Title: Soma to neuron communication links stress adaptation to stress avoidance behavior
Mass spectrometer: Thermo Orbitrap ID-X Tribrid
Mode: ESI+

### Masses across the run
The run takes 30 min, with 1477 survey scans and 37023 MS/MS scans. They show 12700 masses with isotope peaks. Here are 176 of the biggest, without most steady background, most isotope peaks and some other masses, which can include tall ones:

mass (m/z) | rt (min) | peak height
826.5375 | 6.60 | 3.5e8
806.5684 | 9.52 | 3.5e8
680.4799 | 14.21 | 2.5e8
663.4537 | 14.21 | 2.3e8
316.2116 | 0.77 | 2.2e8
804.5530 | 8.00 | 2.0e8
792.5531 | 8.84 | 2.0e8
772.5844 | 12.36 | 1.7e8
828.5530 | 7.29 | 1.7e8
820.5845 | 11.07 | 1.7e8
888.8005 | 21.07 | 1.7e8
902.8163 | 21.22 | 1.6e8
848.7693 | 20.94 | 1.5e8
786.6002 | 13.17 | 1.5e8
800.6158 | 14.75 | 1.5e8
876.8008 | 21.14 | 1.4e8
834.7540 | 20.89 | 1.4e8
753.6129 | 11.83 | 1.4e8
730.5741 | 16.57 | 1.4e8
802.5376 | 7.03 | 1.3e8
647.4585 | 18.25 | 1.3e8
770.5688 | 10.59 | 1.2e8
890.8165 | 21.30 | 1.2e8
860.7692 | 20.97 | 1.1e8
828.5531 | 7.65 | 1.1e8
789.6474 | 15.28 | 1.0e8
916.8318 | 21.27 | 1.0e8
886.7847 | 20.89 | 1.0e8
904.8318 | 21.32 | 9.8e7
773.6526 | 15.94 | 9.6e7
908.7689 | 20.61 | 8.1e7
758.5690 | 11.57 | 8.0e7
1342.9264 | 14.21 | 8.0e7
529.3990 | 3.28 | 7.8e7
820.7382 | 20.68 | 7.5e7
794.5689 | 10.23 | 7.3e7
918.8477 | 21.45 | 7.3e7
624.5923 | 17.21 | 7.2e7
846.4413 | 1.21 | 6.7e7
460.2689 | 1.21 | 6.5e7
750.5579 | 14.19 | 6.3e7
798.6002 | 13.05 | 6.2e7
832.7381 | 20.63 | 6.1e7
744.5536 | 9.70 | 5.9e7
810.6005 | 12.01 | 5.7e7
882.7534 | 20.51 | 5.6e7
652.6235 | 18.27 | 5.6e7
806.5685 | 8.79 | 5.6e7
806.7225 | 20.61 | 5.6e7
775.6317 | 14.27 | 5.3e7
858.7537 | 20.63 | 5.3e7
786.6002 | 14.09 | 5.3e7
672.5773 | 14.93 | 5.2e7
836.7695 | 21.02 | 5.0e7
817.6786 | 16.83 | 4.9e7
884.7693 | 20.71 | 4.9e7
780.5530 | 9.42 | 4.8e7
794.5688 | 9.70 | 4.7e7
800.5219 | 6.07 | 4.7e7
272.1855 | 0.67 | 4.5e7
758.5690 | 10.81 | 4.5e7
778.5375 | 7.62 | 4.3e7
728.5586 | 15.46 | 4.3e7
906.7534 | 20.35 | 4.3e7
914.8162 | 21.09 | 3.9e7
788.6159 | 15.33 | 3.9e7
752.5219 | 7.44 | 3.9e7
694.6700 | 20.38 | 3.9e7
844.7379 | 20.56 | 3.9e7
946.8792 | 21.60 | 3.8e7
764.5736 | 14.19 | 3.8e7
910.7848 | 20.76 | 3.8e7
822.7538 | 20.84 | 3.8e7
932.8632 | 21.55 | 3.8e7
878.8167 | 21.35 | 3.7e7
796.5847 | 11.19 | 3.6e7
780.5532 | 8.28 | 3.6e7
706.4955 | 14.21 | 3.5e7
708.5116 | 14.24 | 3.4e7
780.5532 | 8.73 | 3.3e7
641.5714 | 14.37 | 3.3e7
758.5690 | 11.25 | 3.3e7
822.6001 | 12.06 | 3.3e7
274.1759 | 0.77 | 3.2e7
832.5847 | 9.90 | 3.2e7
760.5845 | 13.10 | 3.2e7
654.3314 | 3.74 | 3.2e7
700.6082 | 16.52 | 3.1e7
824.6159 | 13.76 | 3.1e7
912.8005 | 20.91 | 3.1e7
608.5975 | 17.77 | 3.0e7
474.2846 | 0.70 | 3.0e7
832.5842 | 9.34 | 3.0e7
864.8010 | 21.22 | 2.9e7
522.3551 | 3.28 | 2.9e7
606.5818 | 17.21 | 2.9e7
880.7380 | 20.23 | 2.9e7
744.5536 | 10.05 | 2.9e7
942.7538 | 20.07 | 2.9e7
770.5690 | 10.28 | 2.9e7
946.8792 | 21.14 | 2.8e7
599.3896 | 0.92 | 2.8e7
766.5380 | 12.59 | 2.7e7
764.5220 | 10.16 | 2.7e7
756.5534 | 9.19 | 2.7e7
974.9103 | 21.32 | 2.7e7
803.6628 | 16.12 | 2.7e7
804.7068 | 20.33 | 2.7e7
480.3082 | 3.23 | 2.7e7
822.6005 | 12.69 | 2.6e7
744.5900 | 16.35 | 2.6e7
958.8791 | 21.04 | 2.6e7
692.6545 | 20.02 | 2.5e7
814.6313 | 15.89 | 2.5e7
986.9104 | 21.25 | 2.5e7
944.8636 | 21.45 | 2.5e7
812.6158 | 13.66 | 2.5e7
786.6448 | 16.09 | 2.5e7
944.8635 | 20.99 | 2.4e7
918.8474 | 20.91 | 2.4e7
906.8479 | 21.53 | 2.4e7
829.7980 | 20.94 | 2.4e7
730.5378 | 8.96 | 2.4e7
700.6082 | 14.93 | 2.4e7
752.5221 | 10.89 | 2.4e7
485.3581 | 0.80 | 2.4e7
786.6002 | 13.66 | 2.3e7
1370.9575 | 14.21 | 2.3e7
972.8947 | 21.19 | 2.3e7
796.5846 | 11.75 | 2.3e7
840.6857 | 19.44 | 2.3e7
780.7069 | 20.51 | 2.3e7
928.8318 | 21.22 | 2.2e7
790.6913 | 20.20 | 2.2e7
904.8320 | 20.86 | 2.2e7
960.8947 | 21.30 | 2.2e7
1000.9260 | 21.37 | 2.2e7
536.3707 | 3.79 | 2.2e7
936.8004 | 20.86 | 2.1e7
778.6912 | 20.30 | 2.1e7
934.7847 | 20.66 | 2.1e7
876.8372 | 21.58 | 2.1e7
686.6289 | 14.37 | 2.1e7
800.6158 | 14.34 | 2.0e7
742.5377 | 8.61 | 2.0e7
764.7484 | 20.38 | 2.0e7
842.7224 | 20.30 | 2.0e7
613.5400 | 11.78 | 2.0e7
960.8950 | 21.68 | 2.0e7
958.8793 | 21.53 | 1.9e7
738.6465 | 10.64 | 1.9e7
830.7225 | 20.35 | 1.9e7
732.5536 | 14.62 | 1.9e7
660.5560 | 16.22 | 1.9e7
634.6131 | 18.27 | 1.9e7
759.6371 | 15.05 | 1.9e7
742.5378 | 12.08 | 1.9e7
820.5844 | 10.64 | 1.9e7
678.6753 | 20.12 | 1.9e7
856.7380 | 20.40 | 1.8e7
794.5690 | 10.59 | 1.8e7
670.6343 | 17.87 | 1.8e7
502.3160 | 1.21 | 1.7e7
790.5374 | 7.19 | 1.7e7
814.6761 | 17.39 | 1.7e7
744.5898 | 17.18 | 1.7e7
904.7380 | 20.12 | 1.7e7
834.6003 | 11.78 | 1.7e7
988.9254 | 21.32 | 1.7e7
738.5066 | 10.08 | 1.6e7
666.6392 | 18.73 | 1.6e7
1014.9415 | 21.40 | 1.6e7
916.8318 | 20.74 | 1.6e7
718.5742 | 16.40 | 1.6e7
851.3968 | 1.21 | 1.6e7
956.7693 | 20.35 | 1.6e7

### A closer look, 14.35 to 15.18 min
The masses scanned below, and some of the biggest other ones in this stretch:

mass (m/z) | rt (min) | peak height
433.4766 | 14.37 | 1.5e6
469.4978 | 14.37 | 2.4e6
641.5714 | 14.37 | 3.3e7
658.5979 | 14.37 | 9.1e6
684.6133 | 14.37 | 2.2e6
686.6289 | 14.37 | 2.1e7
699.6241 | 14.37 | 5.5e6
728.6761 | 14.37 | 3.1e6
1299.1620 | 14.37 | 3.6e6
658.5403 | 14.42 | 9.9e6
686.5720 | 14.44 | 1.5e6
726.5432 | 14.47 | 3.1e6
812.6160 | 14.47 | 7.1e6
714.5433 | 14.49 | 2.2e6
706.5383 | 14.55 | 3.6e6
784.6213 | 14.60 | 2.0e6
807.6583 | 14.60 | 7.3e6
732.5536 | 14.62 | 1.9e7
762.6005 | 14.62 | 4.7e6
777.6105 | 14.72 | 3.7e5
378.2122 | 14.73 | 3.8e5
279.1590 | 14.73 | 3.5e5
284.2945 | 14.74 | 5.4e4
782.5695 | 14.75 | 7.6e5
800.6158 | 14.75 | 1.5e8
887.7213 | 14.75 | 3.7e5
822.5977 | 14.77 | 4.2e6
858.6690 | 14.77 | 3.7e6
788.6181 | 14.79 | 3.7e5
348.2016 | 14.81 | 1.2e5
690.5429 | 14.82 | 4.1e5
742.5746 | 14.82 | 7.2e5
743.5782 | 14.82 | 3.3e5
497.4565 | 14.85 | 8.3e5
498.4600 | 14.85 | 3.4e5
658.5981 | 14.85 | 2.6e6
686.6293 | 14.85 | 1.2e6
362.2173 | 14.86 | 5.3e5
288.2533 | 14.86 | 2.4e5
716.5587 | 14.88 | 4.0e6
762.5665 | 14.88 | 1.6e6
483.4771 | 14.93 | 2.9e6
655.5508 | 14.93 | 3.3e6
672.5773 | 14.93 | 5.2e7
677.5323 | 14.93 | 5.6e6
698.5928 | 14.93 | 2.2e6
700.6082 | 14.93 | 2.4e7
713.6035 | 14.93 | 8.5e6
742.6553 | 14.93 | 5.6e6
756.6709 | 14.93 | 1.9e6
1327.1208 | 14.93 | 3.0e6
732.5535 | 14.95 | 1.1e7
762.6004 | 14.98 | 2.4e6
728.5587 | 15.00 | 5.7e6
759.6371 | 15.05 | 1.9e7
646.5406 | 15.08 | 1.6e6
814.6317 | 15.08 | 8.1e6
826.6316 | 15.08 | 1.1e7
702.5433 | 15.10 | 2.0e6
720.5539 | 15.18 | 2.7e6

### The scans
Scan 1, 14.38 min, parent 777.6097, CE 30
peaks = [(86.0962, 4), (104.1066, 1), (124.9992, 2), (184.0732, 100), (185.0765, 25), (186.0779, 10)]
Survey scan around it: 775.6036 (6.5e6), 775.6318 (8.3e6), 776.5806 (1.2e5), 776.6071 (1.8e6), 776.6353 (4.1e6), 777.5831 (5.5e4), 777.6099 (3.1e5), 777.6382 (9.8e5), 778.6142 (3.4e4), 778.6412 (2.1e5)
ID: Best ion formula, uncertain: C42H86N2O8P+. This ion alone may not settle the call. The spectrum may be mixed.

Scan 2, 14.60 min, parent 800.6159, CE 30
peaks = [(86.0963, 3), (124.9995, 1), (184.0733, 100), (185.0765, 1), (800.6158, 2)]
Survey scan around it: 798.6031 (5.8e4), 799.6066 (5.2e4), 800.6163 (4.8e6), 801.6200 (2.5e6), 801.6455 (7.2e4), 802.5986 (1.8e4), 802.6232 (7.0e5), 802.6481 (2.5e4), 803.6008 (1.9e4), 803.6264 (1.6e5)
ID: Ion C45H87NO8P+, likely [M+H]+ of C45H86NO8P; structure open. Likely class: Glycerophospholipids.

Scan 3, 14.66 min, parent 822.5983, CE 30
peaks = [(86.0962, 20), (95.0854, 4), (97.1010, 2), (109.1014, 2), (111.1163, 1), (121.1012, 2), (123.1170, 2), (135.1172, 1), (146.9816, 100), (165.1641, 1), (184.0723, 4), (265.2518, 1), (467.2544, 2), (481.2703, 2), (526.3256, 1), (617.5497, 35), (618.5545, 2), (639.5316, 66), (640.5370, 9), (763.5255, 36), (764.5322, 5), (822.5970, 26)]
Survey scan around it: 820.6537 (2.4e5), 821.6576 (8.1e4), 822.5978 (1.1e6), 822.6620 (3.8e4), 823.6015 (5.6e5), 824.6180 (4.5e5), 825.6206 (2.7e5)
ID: Best ion formula, uncertain: C45H86NNaO8P+.

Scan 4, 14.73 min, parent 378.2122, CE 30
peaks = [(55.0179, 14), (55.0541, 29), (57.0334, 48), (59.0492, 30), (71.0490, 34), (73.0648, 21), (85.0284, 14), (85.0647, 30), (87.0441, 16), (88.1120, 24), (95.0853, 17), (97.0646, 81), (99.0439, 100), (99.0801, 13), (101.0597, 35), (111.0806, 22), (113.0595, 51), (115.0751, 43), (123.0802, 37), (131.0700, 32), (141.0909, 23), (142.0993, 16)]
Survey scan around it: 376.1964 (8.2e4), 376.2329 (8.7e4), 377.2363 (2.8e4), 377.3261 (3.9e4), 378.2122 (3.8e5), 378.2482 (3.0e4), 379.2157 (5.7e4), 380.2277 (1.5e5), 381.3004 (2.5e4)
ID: Composition C17H32NO8+; not identified further.

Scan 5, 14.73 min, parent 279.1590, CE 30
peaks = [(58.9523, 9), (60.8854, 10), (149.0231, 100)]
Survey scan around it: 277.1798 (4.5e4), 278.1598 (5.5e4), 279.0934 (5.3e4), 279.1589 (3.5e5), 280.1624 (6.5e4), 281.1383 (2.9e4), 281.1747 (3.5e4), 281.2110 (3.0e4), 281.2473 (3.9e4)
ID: Composition C16H23O4+; not identified further. Likely class: Benzene and substituted derivatives.
Possible structures for C16H22O4 [M+H]+ (probability): Dibutyl phthalate, CCCCOC(=O)c1ccccc1C(=O)OCCCC, p=0.26; Diisobutyl phthalate, CC(C)COC(=O)c1ccccc1C(=O)OCC(C)C, p=0.05; Octyl hydrogen phthalate, CCCCCCCCOC(=O)c1ccccc1C(=O)O, p=0.05; none of these, p=0.64

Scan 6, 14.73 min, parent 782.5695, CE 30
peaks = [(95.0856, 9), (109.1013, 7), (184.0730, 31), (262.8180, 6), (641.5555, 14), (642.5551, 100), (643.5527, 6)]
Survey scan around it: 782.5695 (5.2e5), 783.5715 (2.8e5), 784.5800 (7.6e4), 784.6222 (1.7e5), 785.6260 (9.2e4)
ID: Composition C44H81NO8P+; not identified further. Likely class: Glycerophospholipids.

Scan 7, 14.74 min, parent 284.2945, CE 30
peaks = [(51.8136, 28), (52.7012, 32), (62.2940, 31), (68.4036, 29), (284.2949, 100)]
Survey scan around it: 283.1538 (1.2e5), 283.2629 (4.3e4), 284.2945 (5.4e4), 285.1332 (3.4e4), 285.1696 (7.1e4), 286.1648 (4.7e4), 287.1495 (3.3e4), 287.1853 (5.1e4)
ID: Best ion formula, uncertain: C18H38NO+. A better scan would help confirm this. Much of the strong signal is not assigned to this ion.

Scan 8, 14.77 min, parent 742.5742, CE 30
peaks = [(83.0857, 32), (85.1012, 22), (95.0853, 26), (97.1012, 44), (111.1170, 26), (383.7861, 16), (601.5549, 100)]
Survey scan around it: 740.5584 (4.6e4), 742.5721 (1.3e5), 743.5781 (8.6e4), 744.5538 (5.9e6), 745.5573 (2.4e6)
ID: Composition C42H81NO7P+; not identified further. Likely class: Glycerophospholipids.

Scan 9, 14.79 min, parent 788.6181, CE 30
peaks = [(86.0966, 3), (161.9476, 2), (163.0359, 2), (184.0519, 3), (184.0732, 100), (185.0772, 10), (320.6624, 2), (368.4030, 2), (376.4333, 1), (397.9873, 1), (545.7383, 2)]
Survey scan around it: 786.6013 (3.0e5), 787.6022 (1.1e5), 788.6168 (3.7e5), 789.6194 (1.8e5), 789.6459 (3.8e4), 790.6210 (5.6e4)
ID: PC 36:1, C44H86NO8P, [M+H]+; phosphatidylcholine by its class-specific fragments.

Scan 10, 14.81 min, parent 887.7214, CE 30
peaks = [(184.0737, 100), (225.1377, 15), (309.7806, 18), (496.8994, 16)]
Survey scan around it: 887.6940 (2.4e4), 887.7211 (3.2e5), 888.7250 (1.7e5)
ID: Ion C50H100N2O8P+, likely [M+NH4]+ of C50H96NO8P; structure open. Likely class: Glycerophospholipids.

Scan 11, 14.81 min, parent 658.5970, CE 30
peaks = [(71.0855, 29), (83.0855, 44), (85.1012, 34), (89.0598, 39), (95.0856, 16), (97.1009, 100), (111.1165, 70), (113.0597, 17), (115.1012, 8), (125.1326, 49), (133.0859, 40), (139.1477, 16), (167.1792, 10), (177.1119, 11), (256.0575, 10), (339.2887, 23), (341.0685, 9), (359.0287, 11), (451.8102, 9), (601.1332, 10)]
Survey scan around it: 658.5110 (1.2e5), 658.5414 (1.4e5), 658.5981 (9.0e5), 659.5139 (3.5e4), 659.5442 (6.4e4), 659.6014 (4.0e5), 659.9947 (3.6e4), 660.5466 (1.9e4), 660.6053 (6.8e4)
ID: Best ion formula, uncertain: C39H80NO6+.
Possible structures for C39H76O6 [M+NH4]+ (probability): CC(CCCCCCCCCCCCCCCCCCCCCCCCCCCCCCC(=O)O)OC1OC(C)C(O)CC1O, p=0.38; none of these, p=0.62

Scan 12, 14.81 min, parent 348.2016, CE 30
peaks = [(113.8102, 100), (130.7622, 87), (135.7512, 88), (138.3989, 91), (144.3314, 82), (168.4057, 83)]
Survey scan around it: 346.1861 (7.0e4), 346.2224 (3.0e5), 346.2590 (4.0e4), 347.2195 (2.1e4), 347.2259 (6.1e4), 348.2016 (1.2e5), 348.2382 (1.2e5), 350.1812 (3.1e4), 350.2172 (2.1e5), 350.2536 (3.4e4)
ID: Best ion formula, uncertain: C16H30NO7+. This ion alone may not settle the call. Much of the strong signal is not assigned to this ion.

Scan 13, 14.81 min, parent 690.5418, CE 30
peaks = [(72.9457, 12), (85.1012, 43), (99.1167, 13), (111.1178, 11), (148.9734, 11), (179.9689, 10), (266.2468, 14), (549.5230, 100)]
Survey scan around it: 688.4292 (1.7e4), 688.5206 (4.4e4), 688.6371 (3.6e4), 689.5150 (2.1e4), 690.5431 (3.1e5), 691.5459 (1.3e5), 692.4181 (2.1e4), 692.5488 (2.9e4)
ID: Likely the lipid PE O-33:1 (C38H76NO7P, [M+H]+).

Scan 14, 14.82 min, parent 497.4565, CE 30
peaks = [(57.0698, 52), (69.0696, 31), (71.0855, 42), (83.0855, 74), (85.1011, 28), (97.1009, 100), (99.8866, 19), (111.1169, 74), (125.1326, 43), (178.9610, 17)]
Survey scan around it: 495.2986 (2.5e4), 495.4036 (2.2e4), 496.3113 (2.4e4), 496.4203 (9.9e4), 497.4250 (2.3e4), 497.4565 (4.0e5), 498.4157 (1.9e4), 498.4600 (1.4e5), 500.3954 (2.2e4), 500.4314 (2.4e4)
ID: Best ion formula, uncertain: C31H61O4+. A better scan would help confirm this.

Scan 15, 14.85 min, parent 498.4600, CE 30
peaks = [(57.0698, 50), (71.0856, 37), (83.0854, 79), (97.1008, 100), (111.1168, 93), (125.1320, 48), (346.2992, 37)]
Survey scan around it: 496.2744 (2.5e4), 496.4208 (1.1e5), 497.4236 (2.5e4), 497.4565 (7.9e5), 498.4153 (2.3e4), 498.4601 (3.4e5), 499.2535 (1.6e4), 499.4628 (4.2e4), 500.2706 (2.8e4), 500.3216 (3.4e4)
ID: Best ion formula, uncertain: C31H61O4+. The selected precursor is its M+1 isotope peak.

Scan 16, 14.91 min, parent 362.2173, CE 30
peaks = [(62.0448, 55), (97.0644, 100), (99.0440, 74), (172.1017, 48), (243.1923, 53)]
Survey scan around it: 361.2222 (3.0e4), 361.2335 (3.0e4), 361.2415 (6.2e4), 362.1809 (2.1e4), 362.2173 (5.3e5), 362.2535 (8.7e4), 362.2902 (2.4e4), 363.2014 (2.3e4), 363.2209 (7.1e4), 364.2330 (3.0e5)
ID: Best ion formula, uncertain: C17H32NO7+. A better scan would help confirm this.

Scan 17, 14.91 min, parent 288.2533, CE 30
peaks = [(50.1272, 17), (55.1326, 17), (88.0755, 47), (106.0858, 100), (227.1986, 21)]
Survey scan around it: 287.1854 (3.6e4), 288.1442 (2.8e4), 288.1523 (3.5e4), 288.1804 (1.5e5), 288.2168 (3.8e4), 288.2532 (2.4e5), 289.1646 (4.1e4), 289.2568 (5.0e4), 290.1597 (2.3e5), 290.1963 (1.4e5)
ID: Lauryl diethanolamide, CCCCCCCCCCCC(=O)N(CCO)CCO or a close isomer (C16H33NO3, [M+H]+). Likely class: Fatty Acyls. The spectrum may be mixed.
Possible structures for C16H33NO3 [M+H]+ (probability): Lauryl diethanolamide, CCCCCCCCCCCC(=O)N(CCO)CCO, p=0.16; none of these, p=0.84

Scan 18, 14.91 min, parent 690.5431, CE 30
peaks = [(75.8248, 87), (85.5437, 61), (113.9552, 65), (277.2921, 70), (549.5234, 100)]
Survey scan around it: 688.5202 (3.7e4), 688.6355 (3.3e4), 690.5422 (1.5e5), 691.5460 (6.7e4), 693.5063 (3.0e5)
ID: Best ion formula, uncertain: C38H77NO7P+. Much of the strong signal is not assigned to this ion.

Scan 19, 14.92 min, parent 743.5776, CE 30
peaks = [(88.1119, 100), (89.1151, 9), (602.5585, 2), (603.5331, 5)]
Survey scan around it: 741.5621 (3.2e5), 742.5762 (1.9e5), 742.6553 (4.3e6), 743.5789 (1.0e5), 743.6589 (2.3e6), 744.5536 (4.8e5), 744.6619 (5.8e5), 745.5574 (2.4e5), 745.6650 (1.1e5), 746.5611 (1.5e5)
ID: Best ion formula, uncertain: C42H81NO7P+. The spectrum may be mixed.

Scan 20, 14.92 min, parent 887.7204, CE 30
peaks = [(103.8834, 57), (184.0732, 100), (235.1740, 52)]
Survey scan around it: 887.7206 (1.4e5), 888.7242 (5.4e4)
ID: Ion C50H100N2O8P+, likely [M+NH4]+ of C50H96NO8P; structure open. Much of the strong signal is not assigned to this ion.

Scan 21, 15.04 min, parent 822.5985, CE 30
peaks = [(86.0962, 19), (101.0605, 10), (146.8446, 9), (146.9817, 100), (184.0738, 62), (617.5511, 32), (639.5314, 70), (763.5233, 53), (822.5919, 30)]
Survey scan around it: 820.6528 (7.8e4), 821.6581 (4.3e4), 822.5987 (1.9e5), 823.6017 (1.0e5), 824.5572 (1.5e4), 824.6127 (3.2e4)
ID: Best ion formula, uncertain: C45H86NNaO8P+.

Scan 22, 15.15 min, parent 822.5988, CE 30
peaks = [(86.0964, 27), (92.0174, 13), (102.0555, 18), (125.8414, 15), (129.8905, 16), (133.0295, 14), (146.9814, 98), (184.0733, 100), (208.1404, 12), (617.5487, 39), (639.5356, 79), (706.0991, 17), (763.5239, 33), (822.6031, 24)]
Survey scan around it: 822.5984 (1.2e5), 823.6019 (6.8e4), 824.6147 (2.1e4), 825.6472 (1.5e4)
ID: Composition C45H86NNaO8P+; not identified further. Likely class: Glycerophospholipids. This ion alone may not settle the call.

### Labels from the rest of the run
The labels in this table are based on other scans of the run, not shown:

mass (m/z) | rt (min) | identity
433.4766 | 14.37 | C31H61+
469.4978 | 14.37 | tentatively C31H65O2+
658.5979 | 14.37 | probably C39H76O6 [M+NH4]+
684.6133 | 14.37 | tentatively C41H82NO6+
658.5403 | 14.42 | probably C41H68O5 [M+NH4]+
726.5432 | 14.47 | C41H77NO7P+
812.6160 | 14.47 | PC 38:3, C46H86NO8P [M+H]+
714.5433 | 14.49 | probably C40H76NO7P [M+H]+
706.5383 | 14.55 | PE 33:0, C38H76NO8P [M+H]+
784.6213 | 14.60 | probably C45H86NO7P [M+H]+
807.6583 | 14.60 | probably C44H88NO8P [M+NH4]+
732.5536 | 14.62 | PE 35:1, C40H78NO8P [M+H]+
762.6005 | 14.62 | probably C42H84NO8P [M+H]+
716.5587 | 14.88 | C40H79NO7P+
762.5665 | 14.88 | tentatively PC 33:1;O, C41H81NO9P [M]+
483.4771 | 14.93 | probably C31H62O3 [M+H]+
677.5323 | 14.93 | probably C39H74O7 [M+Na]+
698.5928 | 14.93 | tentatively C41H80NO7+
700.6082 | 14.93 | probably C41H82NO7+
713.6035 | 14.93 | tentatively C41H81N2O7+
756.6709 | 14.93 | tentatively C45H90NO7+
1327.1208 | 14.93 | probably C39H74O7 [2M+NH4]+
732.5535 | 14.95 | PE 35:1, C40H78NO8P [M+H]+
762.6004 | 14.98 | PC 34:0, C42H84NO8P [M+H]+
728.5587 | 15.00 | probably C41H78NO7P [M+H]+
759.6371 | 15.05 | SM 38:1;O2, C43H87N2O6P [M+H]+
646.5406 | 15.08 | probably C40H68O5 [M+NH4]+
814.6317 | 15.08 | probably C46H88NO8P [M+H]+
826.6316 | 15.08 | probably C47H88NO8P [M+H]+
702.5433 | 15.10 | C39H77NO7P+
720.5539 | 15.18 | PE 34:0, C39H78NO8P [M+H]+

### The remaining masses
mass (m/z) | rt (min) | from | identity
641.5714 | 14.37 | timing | probably [M+H]+ of the molecule that gives 658.5979 (C39H76O6)
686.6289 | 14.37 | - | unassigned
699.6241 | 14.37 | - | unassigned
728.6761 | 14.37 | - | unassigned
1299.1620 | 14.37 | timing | probably [2M+NH4]+ of the molecule that gives 658.5979 (C39H76O6)
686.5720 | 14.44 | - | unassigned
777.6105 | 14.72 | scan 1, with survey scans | probably an isotope peak of 774.6005, and not the ion that its scan alone suggests
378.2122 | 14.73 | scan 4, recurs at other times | C17H32NO8+ (perhaps background, or a peak's tail)
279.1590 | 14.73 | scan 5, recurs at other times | C16H23O4+ (perhaps background, or a peak's tail)
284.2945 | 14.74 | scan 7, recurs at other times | tentatively C18H38NO+ (the spectrum may be mixed) (perhaps background, or a peak's tail)
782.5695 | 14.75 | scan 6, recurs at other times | C44H81NO8P+ (perhaps background, or a peak's tail)
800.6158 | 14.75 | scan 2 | probably C45H86NO8P [M+H]+
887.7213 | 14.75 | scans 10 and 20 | probably C50H96NO8P [M+NH4]+
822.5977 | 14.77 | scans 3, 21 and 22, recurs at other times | tentatively C45H86NNaO8P+ (perhaps background, or a peak's tail)
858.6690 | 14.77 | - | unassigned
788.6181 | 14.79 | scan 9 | PC 36:1, C44H86NO8P [M+H]+
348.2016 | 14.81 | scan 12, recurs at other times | tentatively C16H30NO7+ (the spectrum may be mixed) (perhaps background, or a peak's tail)
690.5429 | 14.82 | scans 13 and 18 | likely PE O-33:1, C38H76NO7P [M+H]+
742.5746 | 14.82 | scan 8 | C42H81NO7P+
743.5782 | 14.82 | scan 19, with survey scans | probably an isotope peak of 742.5746
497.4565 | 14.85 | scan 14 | tentatively C31H61O4+
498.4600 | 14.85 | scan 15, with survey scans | probably an isotope peak of 497.4565
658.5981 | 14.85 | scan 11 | tentatively C39H80NO6+
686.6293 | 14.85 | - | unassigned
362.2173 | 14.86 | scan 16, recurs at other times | tentatively C17H32NO7+ (perhaps background, or a peak's tail)
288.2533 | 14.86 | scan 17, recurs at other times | Lauryl diethanolamide or an isomer, C16H33NO3 [M+H]+ (the spectrum may be mixed), usually a lab contaminant (perhaps background, or a peak's tail)
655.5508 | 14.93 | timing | probably [M+H]+ of the molecule that gives 677.5323 (C39H74O7)
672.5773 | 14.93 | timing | probably [M+NH4]+ of the molecule that gives 677.5323 (C39H74O7)
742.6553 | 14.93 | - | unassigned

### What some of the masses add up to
- At 14.37 min, 3 masses probably come from one molecule, C39H76O6: 658.5979 [M+NH4]+, 641.5714 [M+H]+ and 1299.1620 [2M+NH4]+.
- At 14.93 min, 3 masses probably come from one molecule, C39H74O7: 677.5323 [M+Na]+, 655.5508 [M+H]+ and 672.5773 [M+NH4]+.